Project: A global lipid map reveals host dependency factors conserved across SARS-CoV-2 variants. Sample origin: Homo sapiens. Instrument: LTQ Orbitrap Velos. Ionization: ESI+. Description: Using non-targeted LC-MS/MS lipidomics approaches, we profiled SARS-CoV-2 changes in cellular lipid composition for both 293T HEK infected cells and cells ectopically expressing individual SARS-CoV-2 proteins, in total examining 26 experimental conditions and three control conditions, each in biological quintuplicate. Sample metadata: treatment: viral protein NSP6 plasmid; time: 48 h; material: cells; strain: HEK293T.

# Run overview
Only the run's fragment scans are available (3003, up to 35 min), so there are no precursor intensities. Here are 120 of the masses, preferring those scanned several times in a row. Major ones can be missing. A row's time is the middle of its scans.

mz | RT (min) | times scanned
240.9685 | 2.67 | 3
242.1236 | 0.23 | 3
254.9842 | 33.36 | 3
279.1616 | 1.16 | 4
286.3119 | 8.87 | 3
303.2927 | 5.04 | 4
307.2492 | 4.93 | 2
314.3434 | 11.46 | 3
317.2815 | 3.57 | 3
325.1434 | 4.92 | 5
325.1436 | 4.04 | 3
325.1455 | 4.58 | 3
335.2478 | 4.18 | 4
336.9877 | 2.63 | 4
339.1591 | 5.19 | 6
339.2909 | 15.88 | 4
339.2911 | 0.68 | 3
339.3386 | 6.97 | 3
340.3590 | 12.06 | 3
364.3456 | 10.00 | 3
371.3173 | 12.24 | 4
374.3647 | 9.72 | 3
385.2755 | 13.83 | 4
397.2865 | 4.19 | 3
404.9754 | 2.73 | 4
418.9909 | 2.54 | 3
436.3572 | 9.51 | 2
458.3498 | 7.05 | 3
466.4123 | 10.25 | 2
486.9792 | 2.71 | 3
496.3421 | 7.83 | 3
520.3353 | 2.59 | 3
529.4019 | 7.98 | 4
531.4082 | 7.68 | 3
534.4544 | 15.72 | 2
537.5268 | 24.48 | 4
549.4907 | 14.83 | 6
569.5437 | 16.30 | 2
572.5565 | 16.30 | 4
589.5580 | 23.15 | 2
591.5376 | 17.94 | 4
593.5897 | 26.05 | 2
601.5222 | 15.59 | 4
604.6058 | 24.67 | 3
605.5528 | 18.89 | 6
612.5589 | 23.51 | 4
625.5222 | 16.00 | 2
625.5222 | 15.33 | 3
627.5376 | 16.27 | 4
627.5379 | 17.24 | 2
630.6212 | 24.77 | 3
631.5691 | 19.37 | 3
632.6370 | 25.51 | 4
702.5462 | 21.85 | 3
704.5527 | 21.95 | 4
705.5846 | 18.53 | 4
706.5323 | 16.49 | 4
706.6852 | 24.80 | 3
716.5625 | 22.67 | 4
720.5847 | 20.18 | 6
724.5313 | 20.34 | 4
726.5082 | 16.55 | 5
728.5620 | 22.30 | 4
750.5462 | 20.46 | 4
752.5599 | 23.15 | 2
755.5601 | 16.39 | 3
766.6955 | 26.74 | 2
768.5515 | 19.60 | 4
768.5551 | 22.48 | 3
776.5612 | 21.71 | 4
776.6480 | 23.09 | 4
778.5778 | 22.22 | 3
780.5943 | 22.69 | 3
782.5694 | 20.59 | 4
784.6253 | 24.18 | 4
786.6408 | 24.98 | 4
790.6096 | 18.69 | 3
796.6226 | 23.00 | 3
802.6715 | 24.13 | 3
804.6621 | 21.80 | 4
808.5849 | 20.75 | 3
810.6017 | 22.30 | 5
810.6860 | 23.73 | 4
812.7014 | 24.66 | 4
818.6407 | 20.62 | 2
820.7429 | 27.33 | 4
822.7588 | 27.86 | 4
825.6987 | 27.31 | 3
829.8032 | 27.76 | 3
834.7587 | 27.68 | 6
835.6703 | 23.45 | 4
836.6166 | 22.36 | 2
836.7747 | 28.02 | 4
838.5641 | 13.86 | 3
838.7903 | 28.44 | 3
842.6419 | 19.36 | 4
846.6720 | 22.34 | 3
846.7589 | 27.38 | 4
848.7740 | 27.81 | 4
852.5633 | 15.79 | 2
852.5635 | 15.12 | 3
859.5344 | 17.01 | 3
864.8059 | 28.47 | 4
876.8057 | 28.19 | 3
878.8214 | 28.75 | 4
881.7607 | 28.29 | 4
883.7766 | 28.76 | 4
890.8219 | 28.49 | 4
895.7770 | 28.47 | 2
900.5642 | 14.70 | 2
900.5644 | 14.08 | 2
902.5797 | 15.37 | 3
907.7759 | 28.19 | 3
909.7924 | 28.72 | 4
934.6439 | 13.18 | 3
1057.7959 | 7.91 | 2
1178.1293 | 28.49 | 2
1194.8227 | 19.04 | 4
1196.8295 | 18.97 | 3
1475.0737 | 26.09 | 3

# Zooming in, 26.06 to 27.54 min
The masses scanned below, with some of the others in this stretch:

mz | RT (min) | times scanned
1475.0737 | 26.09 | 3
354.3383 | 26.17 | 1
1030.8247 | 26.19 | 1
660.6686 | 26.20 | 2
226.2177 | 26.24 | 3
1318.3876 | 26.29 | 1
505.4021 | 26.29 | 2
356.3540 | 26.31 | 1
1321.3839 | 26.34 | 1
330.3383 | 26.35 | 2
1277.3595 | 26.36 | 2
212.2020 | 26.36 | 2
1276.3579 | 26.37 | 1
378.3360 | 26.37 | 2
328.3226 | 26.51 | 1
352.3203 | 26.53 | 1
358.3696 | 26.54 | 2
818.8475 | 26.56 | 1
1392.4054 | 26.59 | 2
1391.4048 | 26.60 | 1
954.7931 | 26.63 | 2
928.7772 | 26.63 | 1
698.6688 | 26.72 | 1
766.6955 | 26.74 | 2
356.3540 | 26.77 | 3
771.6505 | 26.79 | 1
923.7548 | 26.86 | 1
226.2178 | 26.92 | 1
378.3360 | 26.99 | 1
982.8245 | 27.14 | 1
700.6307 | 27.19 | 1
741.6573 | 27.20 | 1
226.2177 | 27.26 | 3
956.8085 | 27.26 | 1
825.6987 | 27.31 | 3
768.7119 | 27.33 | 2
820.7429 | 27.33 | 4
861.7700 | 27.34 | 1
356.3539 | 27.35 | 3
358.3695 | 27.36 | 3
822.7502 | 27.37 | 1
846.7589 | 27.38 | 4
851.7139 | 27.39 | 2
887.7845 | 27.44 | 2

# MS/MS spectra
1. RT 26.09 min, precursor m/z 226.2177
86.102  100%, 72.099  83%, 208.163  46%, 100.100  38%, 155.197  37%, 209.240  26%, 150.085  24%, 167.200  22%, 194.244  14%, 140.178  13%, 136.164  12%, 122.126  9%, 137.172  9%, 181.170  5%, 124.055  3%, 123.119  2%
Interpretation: Tentative composition C14H28NO+. This scan alone may not settle the call. Much of the strong signal is not assigned to this ion.

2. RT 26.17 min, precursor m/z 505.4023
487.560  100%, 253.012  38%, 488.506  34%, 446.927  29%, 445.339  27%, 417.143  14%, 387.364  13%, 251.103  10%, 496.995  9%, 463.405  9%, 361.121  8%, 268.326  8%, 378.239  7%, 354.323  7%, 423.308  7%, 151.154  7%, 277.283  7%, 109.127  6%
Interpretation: Tentative composition C30H53N2O4+. This scan alone may not settle the call. Much of the strong signal is not assigned to this ion.

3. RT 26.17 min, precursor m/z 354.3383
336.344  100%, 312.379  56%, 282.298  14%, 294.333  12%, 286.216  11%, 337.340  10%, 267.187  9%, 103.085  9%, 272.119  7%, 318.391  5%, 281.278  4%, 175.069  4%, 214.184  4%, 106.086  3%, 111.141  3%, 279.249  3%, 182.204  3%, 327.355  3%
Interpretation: Tentative composition C22H44NO2+. This scan alone may not settle the call. Much of the strong signal is not assigned to this ion.

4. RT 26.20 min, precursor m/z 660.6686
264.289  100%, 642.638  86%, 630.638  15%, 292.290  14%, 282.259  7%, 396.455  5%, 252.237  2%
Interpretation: Tentative composition C44H86NO2+. This scan alone may not settle the call. Much of the strong signal is not assigned to this ion.

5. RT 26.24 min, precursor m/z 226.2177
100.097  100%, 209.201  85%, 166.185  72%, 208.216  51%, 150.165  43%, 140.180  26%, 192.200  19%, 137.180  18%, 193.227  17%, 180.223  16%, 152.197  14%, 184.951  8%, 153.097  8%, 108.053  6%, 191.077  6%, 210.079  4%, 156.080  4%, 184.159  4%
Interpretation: Tentative composition C14H28NO+. This scan alone may not settle the call. Much of the strong signal is not assigned to this ion.

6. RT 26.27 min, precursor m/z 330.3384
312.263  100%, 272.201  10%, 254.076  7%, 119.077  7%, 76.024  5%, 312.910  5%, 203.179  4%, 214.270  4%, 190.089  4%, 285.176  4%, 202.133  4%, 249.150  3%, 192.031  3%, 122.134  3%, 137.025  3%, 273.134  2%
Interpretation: Tentative composition C20H44NO2+. Much of the strong signal is not assigned to this ion.

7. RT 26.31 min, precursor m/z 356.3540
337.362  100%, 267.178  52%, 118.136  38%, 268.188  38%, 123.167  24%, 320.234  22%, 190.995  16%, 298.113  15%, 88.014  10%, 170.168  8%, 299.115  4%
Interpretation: The ion is C22H46NO2+. Much of the strong signal is not assigned to this ion.

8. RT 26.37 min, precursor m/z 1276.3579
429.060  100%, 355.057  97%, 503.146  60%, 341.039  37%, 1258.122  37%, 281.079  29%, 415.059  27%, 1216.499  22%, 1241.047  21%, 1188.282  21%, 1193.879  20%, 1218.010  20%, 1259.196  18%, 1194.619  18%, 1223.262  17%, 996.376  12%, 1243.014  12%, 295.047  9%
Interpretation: Likely siloxane background ion. This scan alone may not settle the call. (p = 0.93)

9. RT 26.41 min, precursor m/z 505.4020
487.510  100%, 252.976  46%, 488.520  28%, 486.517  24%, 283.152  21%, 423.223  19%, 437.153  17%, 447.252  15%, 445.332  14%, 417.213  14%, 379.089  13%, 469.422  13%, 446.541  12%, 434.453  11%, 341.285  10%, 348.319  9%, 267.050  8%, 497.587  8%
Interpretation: Tentative composition C30H53N2O4+. This scan alone may not settle the call. Much of the strong signal is not assigned to this ion.

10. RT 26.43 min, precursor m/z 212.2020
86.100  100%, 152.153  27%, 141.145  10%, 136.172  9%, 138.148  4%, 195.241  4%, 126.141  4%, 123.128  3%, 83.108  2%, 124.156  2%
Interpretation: Tentative composition C13H26NO+. Much of the strong signal is not assigned to this ion.

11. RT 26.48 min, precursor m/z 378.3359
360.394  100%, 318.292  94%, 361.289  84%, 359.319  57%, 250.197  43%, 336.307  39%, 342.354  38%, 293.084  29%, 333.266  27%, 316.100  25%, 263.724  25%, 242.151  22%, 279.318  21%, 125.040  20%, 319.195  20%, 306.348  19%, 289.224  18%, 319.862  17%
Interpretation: Tentative composition C22H45NNaO2+. This ion alone may not settle the call. Much of the strong signal is not assigned to this ion.

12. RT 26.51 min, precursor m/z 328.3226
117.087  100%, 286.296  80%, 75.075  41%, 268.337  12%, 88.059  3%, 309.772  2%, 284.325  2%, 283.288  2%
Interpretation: Tentative composition C20H42NO2+. Much of the strong signal is not assigned to this ion.

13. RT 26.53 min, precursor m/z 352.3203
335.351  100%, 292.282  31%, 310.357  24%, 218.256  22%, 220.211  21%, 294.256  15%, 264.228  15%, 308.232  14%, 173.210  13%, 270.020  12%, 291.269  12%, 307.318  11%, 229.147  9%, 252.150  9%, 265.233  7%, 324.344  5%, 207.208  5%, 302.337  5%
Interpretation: Tentative composition C20H43NNaO2+. This ion alone may not settle the call. Much of the strong signal is not assigned to this ion.

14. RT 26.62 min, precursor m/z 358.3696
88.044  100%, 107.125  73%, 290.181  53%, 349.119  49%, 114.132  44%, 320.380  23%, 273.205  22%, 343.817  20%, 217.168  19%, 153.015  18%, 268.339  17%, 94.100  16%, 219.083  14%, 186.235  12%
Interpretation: Tentative composition C22H48NO2+.

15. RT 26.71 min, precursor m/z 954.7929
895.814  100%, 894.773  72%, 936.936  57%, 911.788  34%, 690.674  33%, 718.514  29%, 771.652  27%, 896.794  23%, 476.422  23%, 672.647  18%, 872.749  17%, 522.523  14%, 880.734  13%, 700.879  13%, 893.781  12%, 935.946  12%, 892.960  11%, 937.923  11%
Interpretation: Tentative composition C56H109NO8P+. This ion alone may not settle the call.

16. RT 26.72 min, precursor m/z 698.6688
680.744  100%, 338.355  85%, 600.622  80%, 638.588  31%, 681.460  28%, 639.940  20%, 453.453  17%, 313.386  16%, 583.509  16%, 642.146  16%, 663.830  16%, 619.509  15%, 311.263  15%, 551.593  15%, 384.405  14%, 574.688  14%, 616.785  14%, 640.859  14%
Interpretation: Tentative composition C43H88NO5+.

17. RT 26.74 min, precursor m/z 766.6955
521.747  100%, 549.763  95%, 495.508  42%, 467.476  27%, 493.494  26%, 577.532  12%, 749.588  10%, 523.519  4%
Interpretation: The ion is C47H92NO6+. This scan alone may not settle the call. Much of the strong signal is not assigned to this ion.

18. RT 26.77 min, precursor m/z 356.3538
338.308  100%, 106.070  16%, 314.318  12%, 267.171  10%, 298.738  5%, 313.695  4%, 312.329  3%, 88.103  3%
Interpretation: The ion is C22H46NO2+. Much of the strong signal is not assigned to this ion.

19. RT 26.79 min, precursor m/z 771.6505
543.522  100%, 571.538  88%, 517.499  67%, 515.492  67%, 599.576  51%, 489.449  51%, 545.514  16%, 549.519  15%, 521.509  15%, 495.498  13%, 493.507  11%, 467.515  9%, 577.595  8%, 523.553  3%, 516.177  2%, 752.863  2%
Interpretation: The ion is C47H88NaO6+. This ion alone may not settle the call.

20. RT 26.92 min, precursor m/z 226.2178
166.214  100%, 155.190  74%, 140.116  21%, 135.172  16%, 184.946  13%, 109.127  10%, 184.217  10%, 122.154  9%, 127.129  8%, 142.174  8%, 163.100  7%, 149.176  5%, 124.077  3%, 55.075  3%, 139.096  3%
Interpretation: Tentative composition C14H28NO+. This scan alone may not settle the call. Much of the strong signal is not assigned to this ion.

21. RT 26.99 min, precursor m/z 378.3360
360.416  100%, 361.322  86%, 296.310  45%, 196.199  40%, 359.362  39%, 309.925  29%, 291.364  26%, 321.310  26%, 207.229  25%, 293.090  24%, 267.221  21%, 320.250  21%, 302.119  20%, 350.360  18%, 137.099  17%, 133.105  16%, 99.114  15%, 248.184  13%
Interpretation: Tentative composition C22H45NNaO2+. This ion alone may not settle the call. Much of the strong signal is not assigned to this ion.

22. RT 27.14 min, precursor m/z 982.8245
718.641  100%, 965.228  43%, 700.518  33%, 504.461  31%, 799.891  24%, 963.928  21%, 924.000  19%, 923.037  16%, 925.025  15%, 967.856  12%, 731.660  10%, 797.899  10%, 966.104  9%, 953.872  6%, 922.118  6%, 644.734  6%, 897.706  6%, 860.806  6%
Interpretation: The ion is C58H113NO8P+. This ion alone may not settle the call.

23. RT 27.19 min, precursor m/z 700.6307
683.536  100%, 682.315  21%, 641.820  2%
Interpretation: Tentative composition C42H86NO4S+. This scan alone may not settle the call. Much of the strong signal is not assigned to this ion.

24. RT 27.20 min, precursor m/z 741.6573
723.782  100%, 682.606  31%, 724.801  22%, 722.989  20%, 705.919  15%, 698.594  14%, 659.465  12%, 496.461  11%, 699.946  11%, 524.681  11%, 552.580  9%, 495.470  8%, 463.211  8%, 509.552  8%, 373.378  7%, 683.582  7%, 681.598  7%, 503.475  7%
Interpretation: Tentative composition C44H89N2O4S+. This ion alone may not settle the call.

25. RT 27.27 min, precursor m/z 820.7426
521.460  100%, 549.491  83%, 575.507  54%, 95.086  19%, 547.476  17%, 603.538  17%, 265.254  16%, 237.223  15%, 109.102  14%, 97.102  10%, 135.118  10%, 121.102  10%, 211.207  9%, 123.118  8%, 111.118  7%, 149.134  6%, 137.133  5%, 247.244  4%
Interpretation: Assigned ions: 603.538 C39H71O4+, 575.507 C37H67O4+, 549.491 C35H65O4+, 547.476 C35H63O4+, 521.460 C33H61O4+, 95.086 C7H11+. [M+NH4]+ of TG 48:2, C51H94O6 (rule-based lipid annotation).

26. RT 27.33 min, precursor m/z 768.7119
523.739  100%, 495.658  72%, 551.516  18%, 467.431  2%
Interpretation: Tentative composition C47H94NO6+. Much of the strong signal is not assigned to this ion.

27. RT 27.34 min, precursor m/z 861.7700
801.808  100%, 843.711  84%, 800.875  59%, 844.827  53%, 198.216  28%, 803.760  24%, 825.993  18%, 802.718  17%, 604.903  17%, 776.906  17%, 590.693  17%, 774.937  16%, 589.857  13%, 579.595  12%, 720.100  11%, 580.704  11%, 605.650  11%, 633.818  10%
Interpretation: Tentative composition C53H101N2O6+. This ion alone may not settle the call. Much of the strong signal is not assigned to this ion.

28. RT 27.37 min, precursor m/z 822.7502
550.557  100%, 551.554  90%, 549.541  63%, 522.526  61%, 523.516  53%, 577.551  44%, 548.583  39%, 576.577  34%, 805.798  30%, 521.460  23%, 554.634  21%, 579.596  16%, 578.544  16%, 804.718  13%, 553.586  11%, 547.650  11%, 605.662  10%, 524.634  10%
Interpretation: Tentative composition C51H98NO6+. What was isolated is the M+2 isotope of that ion.

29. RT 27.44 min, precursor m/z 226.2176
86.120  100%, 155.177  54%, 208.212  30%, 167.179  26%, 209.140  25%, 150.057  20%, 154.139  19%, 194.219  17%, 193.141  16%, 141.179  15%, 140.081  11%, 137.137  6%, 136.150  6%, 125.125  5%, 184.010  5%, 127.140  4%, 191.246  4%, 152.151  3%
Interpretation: Tentative composition C14H28NO+. This scan alone may not settle the call. Much of the strong signal is not assigned to this ion.

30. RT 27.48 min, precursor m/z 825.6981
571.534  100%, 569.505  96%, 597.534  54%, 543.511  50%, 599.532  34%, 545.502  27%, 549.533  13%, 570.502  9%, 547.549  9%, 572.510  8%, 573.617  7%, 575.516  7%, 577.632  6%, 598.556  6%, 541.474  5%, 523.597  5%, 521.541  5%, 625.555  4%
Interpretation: This mass peaks at the same time as that of scan 25, and together they fit one molecule, C51H94O6, as [M+NH4]+ there and [M+Na]+ here. That would make the ion C51H94NaO6+.

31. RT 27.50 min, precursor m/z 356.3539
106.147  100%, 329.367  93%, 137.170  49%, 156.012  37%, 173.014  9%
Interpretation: The ion is C22H46NO2+. Much of the strong signal is not assigned to this ion.

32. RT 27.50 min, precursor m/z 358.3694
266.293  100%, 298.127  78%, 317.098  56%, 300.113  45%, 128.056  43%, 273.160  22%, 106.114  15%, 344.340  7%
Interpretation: Tentative composition C22H48NO2+. Much of the strong signal is not assigned to this ion.

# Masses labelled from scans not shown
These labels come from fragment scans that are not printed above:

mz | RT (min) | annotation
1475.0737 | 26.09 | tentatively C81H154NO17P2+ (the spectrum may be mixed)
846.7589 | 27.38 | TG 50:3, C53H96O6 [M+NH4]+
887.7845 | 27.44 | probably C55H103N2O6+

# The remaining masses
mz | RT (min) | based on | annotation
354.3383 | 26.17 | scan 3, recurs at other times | tentatively C22H44NO2+ (the spectrum may be mixed) (perhaps background, or a peak's tail)
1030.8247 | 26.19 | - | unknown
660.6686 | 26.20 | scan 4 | tentatively C44H86NO2+ (the spectrum may be mixed)
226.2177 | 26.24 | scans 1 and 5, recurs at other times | tentatively C14H28NO+ (the spectrum may be mixed) (perhaps background, or a peak's tail)
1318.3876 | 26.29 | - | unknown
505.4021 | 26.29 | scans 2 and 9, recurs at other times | tentatively C30H53N2O4+ (the spectrum may be mixed) (perhaps background, or a peak's tail)
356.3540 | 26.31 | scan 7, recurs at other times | probably C22H46NO2+ (the spectrum may be mixed) (perhaps background, or a peak's tail)
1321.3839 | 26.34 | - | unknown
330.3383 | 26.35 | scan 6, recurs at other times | tentatively C20H44NO2+ (the spectrum may be mixed) (perhaps background, or a peak's tail)
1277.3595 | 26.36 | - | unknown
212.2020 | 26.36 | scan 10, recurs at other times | tentatively C13H26NO+ (the spectrum may be mixed) (perhaps background, or a peak's tail)
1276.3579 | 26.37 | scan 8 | probably a siloxane background ion
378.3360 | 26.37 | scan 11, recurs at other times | tentatively C22H45NNaO2+ (the spectrum may be mixed) (perhaps background, or a peak's tail)
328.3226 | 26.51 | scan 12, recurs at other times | tentatively C20H42NO2+ (the spectrum may be mixed) (perhaps background, or a peak's tail)
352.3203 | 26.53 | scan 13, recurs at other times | tentatively C20H43NNaO2+ (the spectrum may be mixed) (perhaps background, or a peak's tail)
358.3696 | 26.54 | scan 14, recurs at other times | tentatively C22H48NO2+ (perhaps background, or a peak's tail)
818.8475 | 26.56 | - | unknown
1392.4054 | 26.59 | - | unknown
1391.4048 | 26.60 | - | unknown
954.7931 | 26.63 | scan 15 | tentatively C56H109NO8P+
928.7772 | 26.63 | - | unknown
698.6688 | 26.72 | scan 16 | tentatively C43H88NO5+
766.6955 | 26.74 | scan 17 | probably C47H92NO6+ (the spectrum may be mixed)
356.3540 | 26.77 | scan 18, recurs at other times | probably C22H46NO2+ (the spectrum may be mixed) (perhaps background, or a peak's tail)
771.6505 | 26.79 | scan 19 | probably C47H88NaO6+
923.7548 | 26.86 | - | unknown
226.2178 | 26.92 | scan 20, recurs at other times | tentatively C14H28NO+ (the spectrum may be mixed) (perhaps background, or a peak's tail)
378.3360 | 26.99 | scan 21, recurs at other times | tentatively C22H45NNaO2+ (the spectrum may be mixed) (perhaps background, or a peak's tail)
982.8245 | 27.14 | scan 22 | probably C58H113NO8P+
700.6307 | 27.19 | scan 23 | tentatively C42H86NO4S+ (the spectrum may be mixed)
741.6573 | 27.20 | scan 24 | tentatively C44H89N2O4S+
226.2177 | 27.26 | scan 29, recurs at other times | tentatively C14H28NO+ (the spectrum may be mixed) (perhaps background, or a peak's tail)
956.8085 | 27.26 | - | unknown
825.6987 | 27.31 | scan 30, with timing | probably [M+Na]+ of the molecule that gives 820.7429 (TG 48:2)
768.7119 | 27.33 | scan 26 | tentatively C47H94NO6+ (the spectrum may be mixed)
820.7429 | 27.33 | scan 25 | TG 48:2, C51H94O6 [M+NH4]+
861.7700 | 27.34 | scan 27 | tentatively C53H101N2O6+ (the spectrum may be mixed)
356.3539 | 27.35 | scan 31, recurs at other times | probably C22H46NO2+ (the spectrum may be mixed) (perhaps background, or a peak's tail)
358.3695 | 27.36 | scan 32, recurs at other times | tentatively C22H48NO2+ (the spectrum may be mixed) (perhaps background, or a peak's tail)
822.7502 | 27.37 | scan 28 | perhaps an isotope peak of C51H98NO6+
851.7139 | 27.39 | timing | probably [M+Na]+ of the molecule that gives 846.7589 (TG 50:3)

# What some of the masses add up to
- At 27.33 min, 2 masses probably come from one molecule, TG 48:2 (C51H94O6): 820.7429 [M+NH4]+ and 825.6987 [M+Na]+.
- At 27.38 min, 2 masses probably come from one molecule, TG 50:3 (C53H96O6): 846.7589 [M+NH4]+ and 851.7139 [M+Na]+.